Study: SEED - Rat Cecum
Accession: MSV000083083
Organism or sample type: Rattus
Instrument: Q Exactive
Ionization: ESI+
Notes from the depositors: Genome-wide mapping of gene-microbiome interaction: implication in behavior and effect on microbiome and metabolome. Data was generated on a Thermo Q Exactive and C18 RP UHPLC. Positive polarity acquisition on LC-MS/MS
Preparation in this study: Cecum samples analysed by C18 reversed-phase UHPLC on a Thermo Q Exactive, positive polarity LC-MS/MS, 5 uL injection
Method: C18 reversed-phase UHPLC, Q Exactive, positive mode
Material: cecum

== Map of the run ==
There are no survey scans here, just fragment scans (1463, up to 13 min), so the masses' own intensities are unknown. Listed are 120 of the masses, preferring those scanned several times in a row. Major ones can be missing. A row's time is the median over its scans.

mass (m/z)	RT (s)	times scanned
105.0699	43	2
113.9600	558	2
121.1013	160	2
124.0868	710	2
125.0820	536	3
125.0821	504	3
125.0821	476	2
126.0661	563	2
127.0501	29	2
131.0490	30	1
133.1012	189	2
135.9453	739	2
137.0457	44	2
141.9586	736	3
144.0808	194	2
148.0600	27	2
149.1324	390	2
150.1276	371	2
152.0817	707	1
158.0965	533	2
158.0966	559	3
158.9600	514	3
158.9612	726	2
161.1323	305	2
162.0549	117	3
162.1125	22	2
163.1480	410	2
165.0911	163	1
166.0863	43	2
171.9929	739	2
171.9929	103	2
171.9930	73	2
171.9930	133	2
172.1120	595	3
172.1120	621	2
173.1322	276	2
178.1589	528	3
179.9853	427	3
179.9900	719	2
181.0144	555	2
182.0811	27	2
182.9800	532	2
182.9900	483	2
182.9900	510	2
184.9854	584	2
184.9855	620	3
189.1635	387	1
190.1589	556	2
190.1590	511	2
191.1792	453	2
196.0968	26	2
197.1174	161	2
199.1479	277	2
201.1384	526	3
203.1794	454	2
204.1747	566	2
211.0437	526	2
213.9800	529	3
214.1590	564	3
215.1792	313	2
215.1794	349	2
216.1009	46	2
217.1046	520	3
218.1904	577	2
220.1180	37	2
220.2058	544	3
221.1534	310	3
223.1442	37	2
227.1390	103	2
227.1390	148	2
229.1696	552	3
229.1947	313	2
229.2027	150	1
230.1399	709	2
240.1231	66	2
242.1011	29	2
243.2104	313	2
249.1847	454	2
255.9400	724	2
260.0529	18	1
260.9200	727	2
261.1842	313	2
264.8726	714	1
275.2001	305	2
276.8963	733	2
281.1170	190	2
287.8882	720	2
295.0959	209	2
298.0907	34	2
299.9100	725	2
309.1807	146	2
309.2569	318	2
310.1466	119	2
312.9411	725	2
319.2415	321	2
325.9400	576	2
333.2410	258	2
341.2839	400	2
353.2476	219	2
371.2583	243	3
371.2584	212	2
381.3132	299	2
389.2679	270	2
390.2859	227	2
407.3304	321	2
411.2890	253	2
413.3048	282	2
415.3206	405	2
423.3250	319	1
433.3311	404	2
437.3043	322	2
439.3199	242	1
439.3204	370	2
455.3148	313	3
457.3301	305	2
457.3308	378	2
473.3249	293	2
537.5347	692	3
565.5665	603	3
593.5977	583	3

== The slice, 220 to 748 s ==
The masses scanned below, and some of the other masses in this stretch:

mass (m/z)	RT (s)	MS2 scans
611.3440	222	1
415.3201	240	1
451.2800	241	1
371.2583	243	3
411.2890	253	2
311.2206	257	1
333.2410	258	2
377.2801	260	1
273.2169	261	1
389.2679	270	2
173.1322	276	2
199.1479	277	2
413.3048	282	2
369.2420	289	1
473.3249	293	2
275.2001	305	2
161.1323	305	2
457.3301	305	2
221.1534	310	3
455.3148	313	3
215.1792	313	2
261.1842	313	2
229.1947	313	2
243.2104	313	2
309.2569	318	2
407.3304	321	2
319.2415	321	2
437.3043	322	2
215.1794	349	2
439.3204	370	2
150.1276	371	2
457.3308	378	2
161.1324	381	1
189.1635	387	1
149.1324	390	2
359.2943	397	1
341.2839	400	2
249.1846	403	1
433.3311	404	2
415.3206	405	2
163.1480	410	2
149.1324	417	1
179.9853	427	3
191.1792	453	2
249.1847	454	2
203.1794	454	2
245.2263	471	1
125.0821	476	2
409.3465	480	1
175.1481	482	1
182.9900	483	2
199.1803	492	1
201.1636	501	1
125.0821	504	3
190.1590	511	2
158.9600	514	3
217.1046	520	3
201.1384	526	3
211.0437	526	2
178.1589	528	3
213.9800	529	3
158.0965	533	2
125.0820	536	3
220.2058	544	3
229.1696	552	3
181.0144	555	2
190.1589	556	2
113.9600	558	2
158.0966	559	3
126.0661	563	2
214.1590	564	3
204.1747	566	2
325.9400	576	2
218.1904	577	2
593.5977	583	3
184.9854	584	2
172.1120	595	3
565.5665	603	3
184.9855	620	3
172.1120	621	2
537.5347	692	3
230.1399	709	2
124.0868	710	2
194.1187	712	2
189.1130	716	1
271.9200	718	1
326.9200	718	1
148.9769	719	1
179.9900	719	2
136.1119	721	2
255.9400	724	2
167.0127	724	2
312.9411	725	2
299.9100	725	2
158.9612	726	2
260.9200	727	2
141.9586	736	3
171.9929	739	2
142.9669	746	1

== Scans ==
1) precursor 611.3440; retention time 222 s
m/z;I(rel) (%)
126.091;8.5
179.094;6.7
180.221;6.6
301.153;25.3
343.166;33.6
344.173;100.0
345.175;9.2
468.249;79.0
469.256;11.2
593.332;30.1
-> Likely formula C33H46N4O7 ([M+H]+, ion C33H47N4O7+). Likely class: Tetrapyrroles and derivatives.
Assigned peaks:
126.091: C7H12NO+
179.094: C8H11N4O+
343.166: C19H23N2O4+
344.173: C19H24N2O4+•
468.249: C26H34N3O5+ loss of C7H13NO2
593.332: C33H45N4O6+ loss of H2O

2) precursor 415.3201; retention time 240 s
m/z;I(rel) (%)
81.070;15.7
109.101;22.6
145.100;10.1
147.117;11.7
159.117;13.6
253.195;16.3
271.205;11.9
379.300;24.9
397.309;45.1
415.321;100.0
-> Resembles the [M+H-H2O]+ spectrum of cholestan-6-oxo-3,5-diol (LMST01010126) (CC(C)CCCC(C)C1CCC2C3CC(=O)C4(O)CC(O)CCC4(C)C3CCC12C, m/z 401.3414); the precursor differs by +O -H2. (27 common, 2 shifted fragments) That gives C27H43O3+. The formula is firmer than the structure.
Assigned peaks:
81.070: C6H9+
109.101: C8H13+
145.100: C11H13+
147.117: C11H15+
159.117: C12H15+
253.195: C19H25+ loss of C8H18O3
379.300: C27H39O+ loss of 2 H2O
397.309: C27H41O2+ loss of H2O
415.321: C27H43O3+ (precursor)

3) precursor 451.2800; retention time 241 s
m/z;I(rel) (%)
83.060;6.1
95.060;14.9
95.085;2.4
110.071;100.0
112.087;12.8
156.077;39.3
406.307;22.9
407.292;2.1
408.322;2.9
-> Tentative composition C27H40NaO4+. Another ion of the same compound would help confirm this.

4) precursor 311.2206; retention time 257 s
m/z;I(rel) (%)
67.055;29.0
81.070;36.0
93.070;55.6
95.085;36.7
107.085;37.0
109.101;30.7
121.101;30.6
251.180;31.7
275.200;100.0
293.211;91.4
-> Tentative composition C18H31O4+.
Assigned peaks:
67.055: C5H7+
81.070: C6H9+
93.070: C7H9+
95.085: C7H11+
107.085: C8H11+
109.101: C8H13+
121.101: C9H13+ loss of C9H18O4
275.200: C18H27O2+ loss of 2 H2O
293.211: C18H29O3+ loss of H2O

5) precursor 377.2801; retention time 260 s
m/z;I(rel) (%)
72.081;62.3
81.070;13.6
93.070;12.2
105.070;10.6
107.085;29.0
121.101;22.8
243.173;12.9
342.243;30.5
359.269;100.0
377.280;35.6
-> Likely formula C22H36N2O3 ([M+H]+, ion C22H37N2O3+).
Assigned peaks:
72.081: C4H10N+
81.070: C6H9+
93.070: C7H9+
105.070: C8H9+
107.085: C8H11+
121.101: C9H13+
243.173: C17H23O+ loss of C5H14N2O2
342.243: C22H32NO2+ loss of H2O + NH3
359.269: C22H35N2O2+ loss of H2O
377.280: C22H37N2O3+ (precursor)

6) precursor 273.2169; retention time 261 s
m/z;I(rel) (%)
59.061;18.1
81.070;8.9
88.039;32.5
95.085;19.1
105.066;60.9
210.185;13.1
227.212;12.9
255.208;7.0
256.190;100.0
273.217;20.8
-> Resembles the [M+H]+ spectrum of Ser-C11:0 (CCCCCCCCCCC(=O)NC(CO)C(=O)O, m/z 274.2013); the precursor differs by +HN -O. 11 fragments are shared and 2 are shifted. So [M+H]+ of C14H28N2O3. The link is tentative.
Assigned peaks:
59.061: C2H7N2+
81.070: C6H9+ loss of C8H20N2O3
88.039: C3H6NO2+ loss of C11H23NO
95.085: C7H11+ loss of C7H18N2O3
105.066: C3H9N2O2+ loss of C11H20O
256.190: C14H26NO3+ loss of NH3
273.217: C14H29N2O3+ (precursor)

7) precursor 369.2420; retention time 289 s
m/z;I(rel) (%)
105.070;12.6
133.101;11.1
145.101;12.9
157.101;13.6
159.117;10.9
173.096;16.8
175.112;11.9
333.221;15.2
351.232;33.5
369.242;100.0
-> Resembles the [M+H-H2O]+ spectrum of a known compound (CC(CCC(=O)O)C1CCC2C3C(O)CC4CC(=O)CCC4(C)C3CCC12C, m/z 373.2737); the precursor differs by -H4. (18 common, 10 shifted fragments) Ion formula C24H33O3+. The scaffold is a hypothesis.
Assigned peaks:
105.070: C8H9+
133.101: C10H13+
145.101: C11H13+
157.101: C12H13+
159.117: C12H15+
173.096: C12H13O+ loss of C12H20O2
175.112: C12H15O+ loss of C12H18O2
333.221: C24H29O+ loss of 2 H2O
351.232: C24H31O2+ loss of H2O
369.242: C24H33O3+ (precursor)

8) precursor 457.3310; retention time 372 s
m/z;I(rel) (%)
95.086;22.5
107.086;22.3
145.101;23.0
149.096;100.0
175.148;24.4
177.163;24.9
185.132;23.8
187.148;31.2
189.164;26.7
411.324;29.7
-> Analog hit: Betulonic acid | C=C(C)C1CCC2(C(=O)O)CCC3(C)C(CCC4C5(C)CCC(=O)C(C)(C)C5CCC43C)C12 | [M+H]+ | delta +1.9793 | +O -CH2. (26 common, 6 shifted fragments) So [M+H]+ of C29H44O4. Treat the relationship as a lead only.
Assigned peaks:
95.086: C7H11+
107.086: C8H11+
145.101: C11H13+
149.096: C10H13O+
175.148: C13H19+
177.163: C13H21+
185.132: C14H17+
187.148: C14H19+
189.164: C14H21+
411.324: C28H43O2+ loss of CH2O2

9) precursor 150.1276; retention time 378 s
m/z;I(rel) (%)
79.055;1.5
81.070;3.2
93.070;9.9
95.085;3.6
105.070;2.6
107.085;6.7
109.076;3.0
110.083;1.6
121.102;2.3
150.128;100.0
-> Composition C10H16N+; not identified further.
Assigned peaks:
79.055: C6H7+ loss of C4H9N
81.070: C6H9+ loss of C4H7N
93.070: C7H9+ loss of C3H7N
95.085: C7H11+ loss of C3H5N
105.070: C8H9+ loss of C2H7N
107.085: C8H11+ loss of C2H5N
121.102: C9H13+ loss of CH3N
150.128: C10H16N+ (precursor)

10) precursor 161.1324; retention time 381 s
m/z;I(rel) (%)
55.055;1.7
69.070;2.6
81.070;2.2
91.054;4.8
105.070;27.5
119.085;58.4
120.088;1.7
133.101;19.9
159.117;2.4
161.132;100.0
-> Composition C12H17+; not identified further.
Assigned peaks:
69.070: C5H9+ loss of C7H8
91.054: C7H7+ loss of C5H10
105.070: C8H9+ loss of C4H8
119.085: C9H11+ loss of C3H6
133.101: C10H13+ loss of C2H4
161.132: C12H17+ (precursor)

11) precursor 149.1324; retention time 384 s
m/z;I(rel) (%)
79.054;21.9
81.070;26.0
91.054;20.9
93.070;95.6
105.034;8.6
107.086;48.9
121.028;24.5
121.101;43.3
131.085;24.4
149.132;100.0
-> Composition C11H17+; not identified further.
Assigned peaks:
79.054: C6H7+ loss of C5H10
81.070: C6H9+ loss of C5H8
91.054: C7H7+ loss of C4H10
93.070: C7H9+ loss of C4H8
107.086: C8H11+ loss of C3H6
121.101: C9H13+ loss of C2H4
149.132: C11H17+ (precursor)

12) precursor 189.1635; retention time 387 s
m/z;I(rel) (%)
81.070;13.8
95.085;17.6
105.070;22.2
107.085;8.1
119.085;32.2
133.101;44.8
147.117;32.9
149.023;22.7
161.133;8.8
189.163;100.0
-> Composition C14H21+; not identified further.
Assigned peaks:
81.070: C6H9+ loss of C8H12
95.085: C7H11+ loss of C7H10
105.070: C8H9+ loss of C6H12
107.085: C8H11+ loss of C6H10
119.085: C9H11+ loss of C5H10
133.101: C10H13+ loss of C4H8
147.117: C11H15+ loss of C3H6
161.133: C12H17+ loss of C2H4
189.163: C14H21+ (precursor)

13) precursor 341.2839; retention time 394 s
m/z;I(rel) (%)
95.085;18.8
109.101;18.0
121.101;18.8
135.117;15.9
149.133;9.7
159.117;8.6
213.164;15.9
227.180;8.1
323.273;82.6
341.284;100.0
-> Composition C24H37O+; not identified further. Likely class: Steroids and steroid derivatives.
Assigned peaks:
95.085: C7H11+
109.101: C8H13+
121.101: C9H13+
135.117: C10H15+
149.133: C11H17+ loss of C13H20O
159.117: C12H15+ loss of C12H22O
213.164: C16H21+ loss of C8H16O
227.180: C17H23+ loss of C7H14O
323.273: C24H35+ loss of H2O
341.284: C24H37O+ (precursor)

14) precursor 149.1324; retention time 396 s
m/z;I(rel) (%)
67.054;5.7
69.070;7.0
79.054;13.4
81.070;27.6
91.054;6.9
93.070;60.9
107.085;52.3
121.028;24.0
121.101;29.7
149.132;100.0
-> Composition C11H17+; not identified further.
Assigned peaks:
67.054: C5H7+ loss of C6H10
69.070: C5H9+ loss of C6H8
79.054: C6H7+ loss of C5H10
81.070: C6H9+ loss of C5H8
91.054: C7H7+ loss of C4H10
93.070: C7H9+ loss of C4H8
107.085: C8H11+ loss of C3H6
121.101: C9H13+ loss of C2H4
149.132: C11H17+ (precursor)

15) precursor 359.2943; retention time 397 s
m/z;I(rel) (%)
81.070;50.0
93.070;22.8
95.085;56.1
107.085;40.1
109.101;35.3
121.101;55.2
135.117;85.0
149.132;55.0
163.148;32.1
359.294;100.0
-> Lithocholic acid, C24H40O3, [M+H-H2O]+, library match (level 2). SMILES CC(CCC(=O)O)C1CCC2C3CCC4CC(O)CCC4(C)C3CCC12C Stereochemistry is not determined.
Assigned peaks:
81.070: C6H9+
93.070: C7H9+
95.085: C7H11+
107.085: C8H11+
109.101: C8H13+
121.101: C9H13+
135.117: C10H15+
149.132: C11H17+
163.148: C12H19+ loss of C12H20O2
359.294: C24H39O2+ (precursor)

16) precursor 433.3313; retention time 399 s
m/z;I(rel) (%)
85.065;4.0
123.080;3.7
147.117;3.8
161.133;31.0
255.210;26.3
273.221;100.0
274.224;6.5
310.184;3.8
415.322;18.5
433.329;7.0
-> Composition C27H45O4+; not identified further.
Assigned peaks:
161.133: C12H17+
255.210: C19H27+ loss of C8H18O4
273.221: C19H29O+ loss of C8H16O3
415.322: C27H43O3+ loss of H2O
433.329: C27H45O4+ (precursor)

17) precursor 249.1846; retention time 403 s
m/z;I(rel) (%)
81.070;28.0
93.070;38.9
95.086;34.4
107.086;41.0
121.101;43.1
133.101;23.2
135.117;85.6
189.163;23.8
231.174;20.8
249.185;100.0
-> Composition C16H25O2+; not identified further.
Assigned peaks:
81.070: C6H9+ loss of C10H16O2
93.070: C7H9+ loss of C9H16O2
95.086: C7H11+ loss of C9H14O2
107.086: C8H11+ loss of C8H14O2
121.101: C9H13+ loss of C7H12O2
133.101: C10H13+ loss of C6H12O2
135.117: C10H15+ loss of C6H10O2
189.163: C14H21+ loss of C2H4O2
231.174: C16H23O+ loss of H2O
249.185: C16H25O2+ (precursor)

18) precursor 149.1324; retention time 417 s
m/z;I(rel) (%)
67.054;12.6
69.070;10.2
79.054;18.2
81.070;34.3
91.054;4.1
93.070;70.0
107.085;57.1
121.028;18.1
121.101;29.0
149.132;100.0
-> Composition C11H17+; not identified further.
Assigned peaks:
67.054: C5H7+ loss of C6H10
69.070: C5H9+ loss of C6H8
79.054: C6H7+ loss of C5H10
81.070: C6H9+ loss of C5H8
91.054: C7H7+ loss of C4H10
93.070: C7H9+ loss of C4H8
107.085: C8H11+ loss of C3H6
121.101: C9H13+ loss of C2H4
149.132: C11H17+ (precursor)

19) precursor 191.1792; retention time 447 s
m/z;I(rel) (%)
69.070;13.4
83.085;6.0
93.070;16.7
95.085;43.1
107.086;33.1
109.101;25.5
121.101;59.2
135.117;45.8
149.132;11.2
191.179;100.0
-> Composition C14H23+; not identified further.
Assigned peaks:
69.070: C5H9+ loss of C9H14
83.085: C6H11+ loss of C8H12
93.070: C7H9+ loss of C7H14
95.085: C7H11+ loss of C7H12
107.086: C8H11+ loss of C6H12
109.101: C8H13+ loss of C6H10
121.101: C9H13+ loss of C5H10
135.117: C10H15+ loss of C4H8
149.132: C11H17+ loss of C3H6
191.179: C14H23+ (precursor)

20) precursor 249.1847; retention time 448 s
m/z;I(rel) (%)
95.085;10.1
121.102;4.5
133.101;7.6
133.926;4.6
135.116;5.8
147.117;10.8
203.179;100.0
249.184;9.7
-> Likely formula C16H24O2 ([M+H]+, ion C16H25O2+).
Assigned peaks:
95.085: C7H11+ loss of C9H14O2
121.102: C9H13+ loss of C7H12O2
133.101: C10H13+ loss of C6H12O2
135.116: C10H15+ loss of C6H10O2
147.117: C11H15+ loss of C5H10O2
203.179: C15H23+ loss of CH2O2
249.184: C16H25O2+ (precursor)
Structure candidates for C16H24O2 [M+H]+, most likely first:
0.06 CC1(C)CCCC2(C)C3CCOC(=O)C3=CCC12
0.04 CC1=CCC2C(C)(C)CCCC23C(=O)OCCC13
0.03 CC(C)C1CCC2(C)C(C)CC=C3C(=O)OC1C32
0.87 none of these

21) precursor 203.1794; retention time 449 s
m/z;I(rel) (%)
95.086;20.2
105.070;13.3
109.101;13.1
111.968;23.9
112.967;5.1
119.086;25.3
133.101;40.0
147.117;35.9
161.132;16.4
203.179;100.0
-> Composition C15H23+; not identified further.
Assigned peaks:
95.086: C7H11+ loss of C8H12
105.070: C8H9+ loss of C7H14
109.101: C8H13+ loss of C7H10
119.086: C9H11+ loss of C6H12
133.101: C10H13+ loss of C5H10
147.117: C11H15+ loss of C4H8
161.132: C12H17+ loss of C3H6
203.179: C15H23+ (precursor)

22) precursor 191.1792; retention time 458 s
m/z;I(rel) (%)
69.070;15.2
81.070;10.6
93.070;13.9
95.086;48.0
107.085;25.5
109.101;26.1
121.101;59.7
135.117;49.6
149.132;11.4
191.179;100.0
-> Composition C14H23+; not identified further.
Assigned peaks:
69.070: C5H9+ loss of C9H14
81.070: C6H9+ loss of C8H14
93.070: C7H9+ loss of C7H14
95.086: C7H11+ loss of C7H12
107.085: C8H11+ loss of C6H12
109.101: C8H13+ loss of C6H10
121.101: C9H13+ loss of C5H10
135.117: C10H15+ loss of C4H8
149.132: C11H17+ loss of C3H6
191.179: C14H23+ (precursor)

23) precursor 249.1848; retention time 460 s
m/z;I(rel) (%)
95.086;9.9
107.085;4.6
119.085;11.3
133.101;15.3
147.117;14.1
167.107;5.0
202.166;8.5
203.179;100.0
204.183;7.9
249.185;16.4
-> Likely formula C16H24O2 ([M+H]+, ion C16H25O2+).
Assigned peaks:
95.086: C7H11+ loss of C9H14O2
107.085: C8H11+ loss of C8H14O2
119.085: C9H11+ loss of C7H14O2
133.101: C10H13+ loss of C6H12O2
147.117: C11H15+ loss of C5H10O2
167.107: C10H15O2+ loss of C6H10
203.179: C15H23+ loss of CH2O2
249.185: C16H25O2+ (precursor)

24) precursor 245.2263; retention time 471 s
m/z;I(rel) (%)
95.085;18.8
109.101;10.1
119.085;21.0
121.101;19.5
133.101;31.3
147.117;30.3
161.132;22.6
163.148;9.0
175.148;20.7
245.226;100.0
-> Composition C18H29+; not identified further.
Assigned peaks:
95.085: C7H11+ loss of C11H18
109.101: C8H13+ loss of C10H16
119.085: C9H11+ loss of C9H18
121.101: C9H13+ loss of C9H16
133.101: C10H13+ loss of C8H16
147.117: C11H15+ loss of C7H14
161.132: C12H17+ loss of C6H12
163.148: C12H19+ loss of C6H10
175.148: C13H19+ loss of C5H10
245.226: C18H29+ (precursor)

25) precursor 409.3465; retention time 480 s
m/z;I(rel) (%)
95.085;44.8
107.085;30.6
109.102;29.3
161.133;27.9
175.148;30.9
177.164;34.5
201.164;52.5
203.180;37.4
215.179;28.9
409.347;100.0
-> Composition C29H45O+; not identified further.
Assigned peaks:
95.085: C7H11+
107.085: C8H11+
109.102: C8H13+
161.133: C12H17+
175.148: C13H19+
177.164: C13H21+
201.164: C15H21+
203.180: C15H23+
215.179: C16H23+ loss of C13H22O
409.347: C29H45O+ (precursor)

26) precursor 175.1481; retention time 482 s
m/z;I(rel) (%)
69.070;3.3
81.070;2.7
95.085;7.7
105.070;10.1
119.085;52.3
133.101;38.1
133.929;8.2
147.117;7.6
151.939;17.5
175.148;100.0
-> Composition C13H19+; not identified further.
Assigned peaks:
69.070: C5H9+ loss of C8H10
81.070: C6H9+ loss of C7H10
95.085: C7H11+ loss of C6H8
105.070: C8H9+ loss of C5H10
119.085: C9H11+ loss of C4H8
133.101: C10H13+ loss of C3H6
147.117: C11H15+ loss of C2H4
175.148: C13H19+ (precursor)

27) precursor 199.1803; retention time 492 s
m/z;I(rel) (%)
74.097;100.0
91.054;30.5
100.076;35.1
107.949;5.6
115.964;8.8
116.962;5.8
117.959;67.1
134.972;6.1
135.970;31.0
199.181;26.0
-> Likely formula C11H22N2O ([M+H]+, ion C11H23N2O+). Likely class: Organic carbonic acids and derivatives.
Assigned peaks:
74.097: C4H12N+ loss of C7H11NO
91.054: C7H7+
100.076: C5H10NO+ loss of C6H13N
199.181: C11H23N2O+ (precursor)
Structure candidates for C11H22N2O [M+H]+, most likely first:
0.38 3-cyclohexyl-1,1-diethylurea, CCN(CC)C(=O)NC1CCCCC1
0.62 none of these

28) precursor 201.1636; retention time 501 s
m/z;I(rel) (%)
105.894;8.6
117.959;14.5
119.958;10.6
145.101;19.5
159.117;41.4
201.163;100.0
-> Composition C15H21+; not identified further.
Assigned peaks:
145.101: C11H13+ loss of C4H8
159.117: C12H15+ loss of C3H6
201.163: C15H21+ (precursor)

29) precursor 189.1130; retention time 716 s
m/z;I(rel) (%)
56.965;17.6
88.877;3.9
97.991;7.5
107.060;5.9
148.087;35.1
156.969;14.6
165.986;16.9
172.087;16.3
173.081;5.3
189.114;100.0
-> Tentative composition C10H13N4+.
Assigned peaks:
107.060: C6H7N2+ loss of C4H6N2
148.087: C8H10N3+ loss of C2H3N
172.087: C10H10N3+ loss of NH3
173.081: C9H9N4+ loss of CH4
189.114: C10H13N4+ (precursor)

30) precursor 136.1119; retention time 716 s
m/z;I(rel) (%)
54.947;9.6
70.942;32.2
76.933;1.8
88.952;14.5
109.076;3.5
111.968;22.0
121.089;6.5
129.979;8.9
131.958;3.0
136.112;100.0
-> Tentative composition C9H14N+.

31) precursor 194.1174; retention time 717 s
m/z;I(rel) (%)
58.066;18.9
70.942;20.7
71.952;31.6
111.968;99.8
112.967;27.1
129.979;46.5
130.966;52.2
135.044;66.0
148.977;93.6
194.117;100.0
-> Likely formula C11H16NO2 ([M]+, ion C11H16NO2+). Much of the strong signal is not assigned to this ion.

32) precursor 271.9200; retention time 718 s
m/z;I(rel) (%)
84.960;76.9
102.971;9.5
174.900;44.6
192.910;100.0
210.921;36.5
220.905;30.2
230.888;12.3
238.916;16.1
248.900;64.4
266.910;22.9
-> Reads as inorganic or metal-containing ion.

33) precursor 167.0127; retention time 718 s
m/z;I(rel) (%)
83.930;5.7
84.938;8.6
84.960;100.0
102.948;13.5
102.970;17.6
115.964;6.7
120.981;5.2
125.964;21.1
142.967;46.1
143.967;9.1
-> Reads as inorganic or metal-containing ion.

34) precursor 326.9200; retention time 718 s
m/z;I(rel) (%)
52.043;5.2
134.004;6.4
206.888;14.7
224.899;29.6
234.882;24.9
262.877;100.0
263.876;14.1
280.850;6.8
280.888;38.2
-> Reads as inorganic or metal-containing ion.

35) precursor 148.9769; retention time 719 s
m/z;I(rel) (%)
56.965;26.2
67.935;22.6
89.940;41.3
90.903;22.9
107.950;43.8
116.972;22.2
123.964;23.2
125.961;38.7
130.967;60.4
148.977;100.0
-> Reads as inorganic or metal-containing ion.

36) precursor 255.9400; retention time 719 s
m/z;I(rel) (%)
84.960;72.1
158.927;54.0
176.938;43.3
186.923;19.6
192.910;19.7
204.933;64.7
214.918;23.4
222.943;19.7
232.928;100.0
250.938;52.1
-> Reads as inorganic or metal-containing ion.

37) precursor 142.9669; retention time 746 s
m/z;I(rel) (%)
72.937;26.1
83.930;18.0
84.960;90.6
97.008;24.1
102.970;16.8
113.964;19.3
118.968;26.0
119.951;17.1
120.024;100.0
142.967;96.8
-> Reads as inorganic or metal-containing ion.

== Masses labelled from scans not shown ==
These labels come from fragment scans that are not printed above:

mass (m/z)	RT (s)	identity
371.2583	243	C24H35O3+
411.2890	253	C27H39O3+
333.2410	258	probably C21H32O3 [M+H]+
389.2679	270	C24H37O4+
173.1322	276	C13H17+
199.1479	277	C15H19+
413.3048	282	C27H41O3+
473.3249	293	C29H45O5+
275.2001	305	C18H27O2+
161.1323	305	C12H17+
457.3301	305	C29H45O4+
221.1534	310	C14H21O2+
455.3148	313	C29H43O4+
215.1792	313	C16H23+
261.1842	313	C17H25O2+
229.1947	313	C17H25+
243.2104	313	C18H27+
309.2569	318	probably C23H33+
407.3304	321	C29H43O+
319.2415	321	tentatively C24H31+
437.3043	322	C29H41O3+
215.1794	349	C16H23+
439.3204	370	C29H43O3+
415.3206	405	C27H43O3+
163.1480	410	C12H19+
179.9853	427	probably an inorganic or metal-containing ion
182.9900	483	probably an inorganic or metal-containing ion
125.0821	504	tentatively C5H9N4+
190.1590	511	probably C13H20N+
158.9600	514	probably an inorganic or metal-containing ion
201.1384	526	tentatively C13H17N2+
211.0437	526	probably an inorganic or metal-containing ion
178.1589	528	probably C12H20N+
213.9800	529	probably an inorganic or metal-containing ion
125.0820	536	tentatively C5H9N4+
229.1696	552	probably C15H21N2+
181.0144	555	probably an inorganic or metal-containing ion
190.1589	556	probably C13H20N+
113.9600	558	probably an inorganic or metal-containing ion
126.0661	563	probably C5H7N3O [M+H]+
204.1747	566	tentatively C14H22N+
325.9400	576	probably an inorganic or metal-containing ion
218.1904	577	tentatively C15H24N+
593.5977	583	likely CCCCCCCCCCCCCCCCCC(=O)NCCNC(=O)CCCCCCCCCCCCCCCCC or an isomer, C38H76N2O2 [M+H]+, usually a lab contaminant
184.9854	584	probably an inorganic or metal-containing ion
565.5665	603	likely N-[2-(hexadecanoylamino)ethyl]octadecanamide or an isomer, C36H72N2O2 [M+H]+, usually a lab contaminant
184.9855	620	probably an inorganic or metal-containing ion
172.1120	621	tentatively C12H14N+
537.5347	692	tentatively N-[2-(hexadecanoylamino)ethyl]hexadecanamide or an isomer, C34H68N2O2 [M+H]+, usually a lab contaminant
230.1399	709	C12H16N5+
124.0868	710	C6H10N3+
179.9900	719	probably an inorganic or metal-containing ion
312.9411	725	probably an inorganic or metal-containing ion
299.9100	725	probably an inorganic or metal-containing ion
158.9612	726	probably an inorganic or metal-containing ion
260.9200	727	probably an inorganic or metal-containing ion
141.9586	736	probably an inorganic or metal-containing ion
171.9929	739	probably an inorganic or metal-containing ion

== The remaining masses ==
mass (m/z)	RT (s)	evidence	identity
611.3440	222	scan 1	probably C33H46N4O7 [M+H]+
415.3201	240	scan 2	C27H43O3+
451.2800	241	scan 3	tentatively C27H40NaO4+
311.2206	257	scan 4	tentatively C18H31O4+
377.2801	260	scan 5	probably C22H36N2O3 [M+H]+
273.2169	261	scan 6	probably C14H28N2O3 [M+H]+
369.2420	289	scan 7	C24H33O3+
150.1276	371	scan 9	C10H16N+
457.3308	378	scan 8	probably C29H44O4 [M+H]+
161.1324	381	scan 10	C12H17+
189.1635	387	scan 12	C14H21+
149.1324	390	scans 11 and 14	C11H17+
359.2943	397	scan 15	putatively Lithocholic acid, C24H40O3 [M+H-H2O]+
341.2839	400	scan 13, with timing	probably [M+H-2H2O]+ of the molecule that gives 359.2943 (putatively Lithocholic acid)
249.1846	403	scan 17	C16H25O2+
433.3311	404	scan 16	C27H45O4+
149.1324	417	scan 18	C11H17+
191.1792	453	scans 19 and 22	C14H23+
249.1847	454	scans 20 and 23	probably C16H24O2 [M+H]+
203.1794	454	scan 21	C15H23+
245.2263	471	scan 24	C18H29+
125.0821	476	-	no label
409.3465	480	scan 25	C29H45O+
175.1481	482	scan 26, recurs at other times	C13H19+ (perhaps background, or a peak's tail)
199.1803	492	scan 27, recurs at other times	probably C11H22N2O [M+H]+ (perhaps background, or a peak's tail)
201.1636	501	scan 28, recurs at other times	C15H21+ (perhaps background, or a peak's tail)
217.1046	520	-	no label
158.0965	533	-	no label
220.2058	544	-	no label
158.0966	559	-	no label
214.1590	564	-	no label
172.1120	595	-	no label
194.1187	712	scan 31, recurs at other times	probably C11H16NO2 [M]+ (the spectrum may be mixed) (perhaps background, or a peak's tail)
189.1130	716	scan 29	tentatively C10H13N4+
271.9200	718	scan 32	probably an inorganic or metal-containing ion
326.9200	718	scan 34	probably an inorganic or metal-containing ion
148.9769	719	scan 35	probably an inorganic or metal-containing ion
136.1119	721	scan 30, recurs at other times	tentatively C9H14N+ (perhaps background, or a peak's tail)
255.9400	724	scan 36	probably an inorganic or metal-containing ion
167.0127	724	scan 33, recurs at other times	probably an inorganic or metal-containing ion (perhaps background, or a peak's tail)
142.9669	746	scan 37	probably an inorganic or metal-containing ion

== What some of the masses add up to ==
- At 397 s, 2 masses probably come from one molecule, putatively Lithocholic acid (C24H40O3): 359.2943 [M+H-H2O]+ and 341.2839 [M+H-2H2O]+.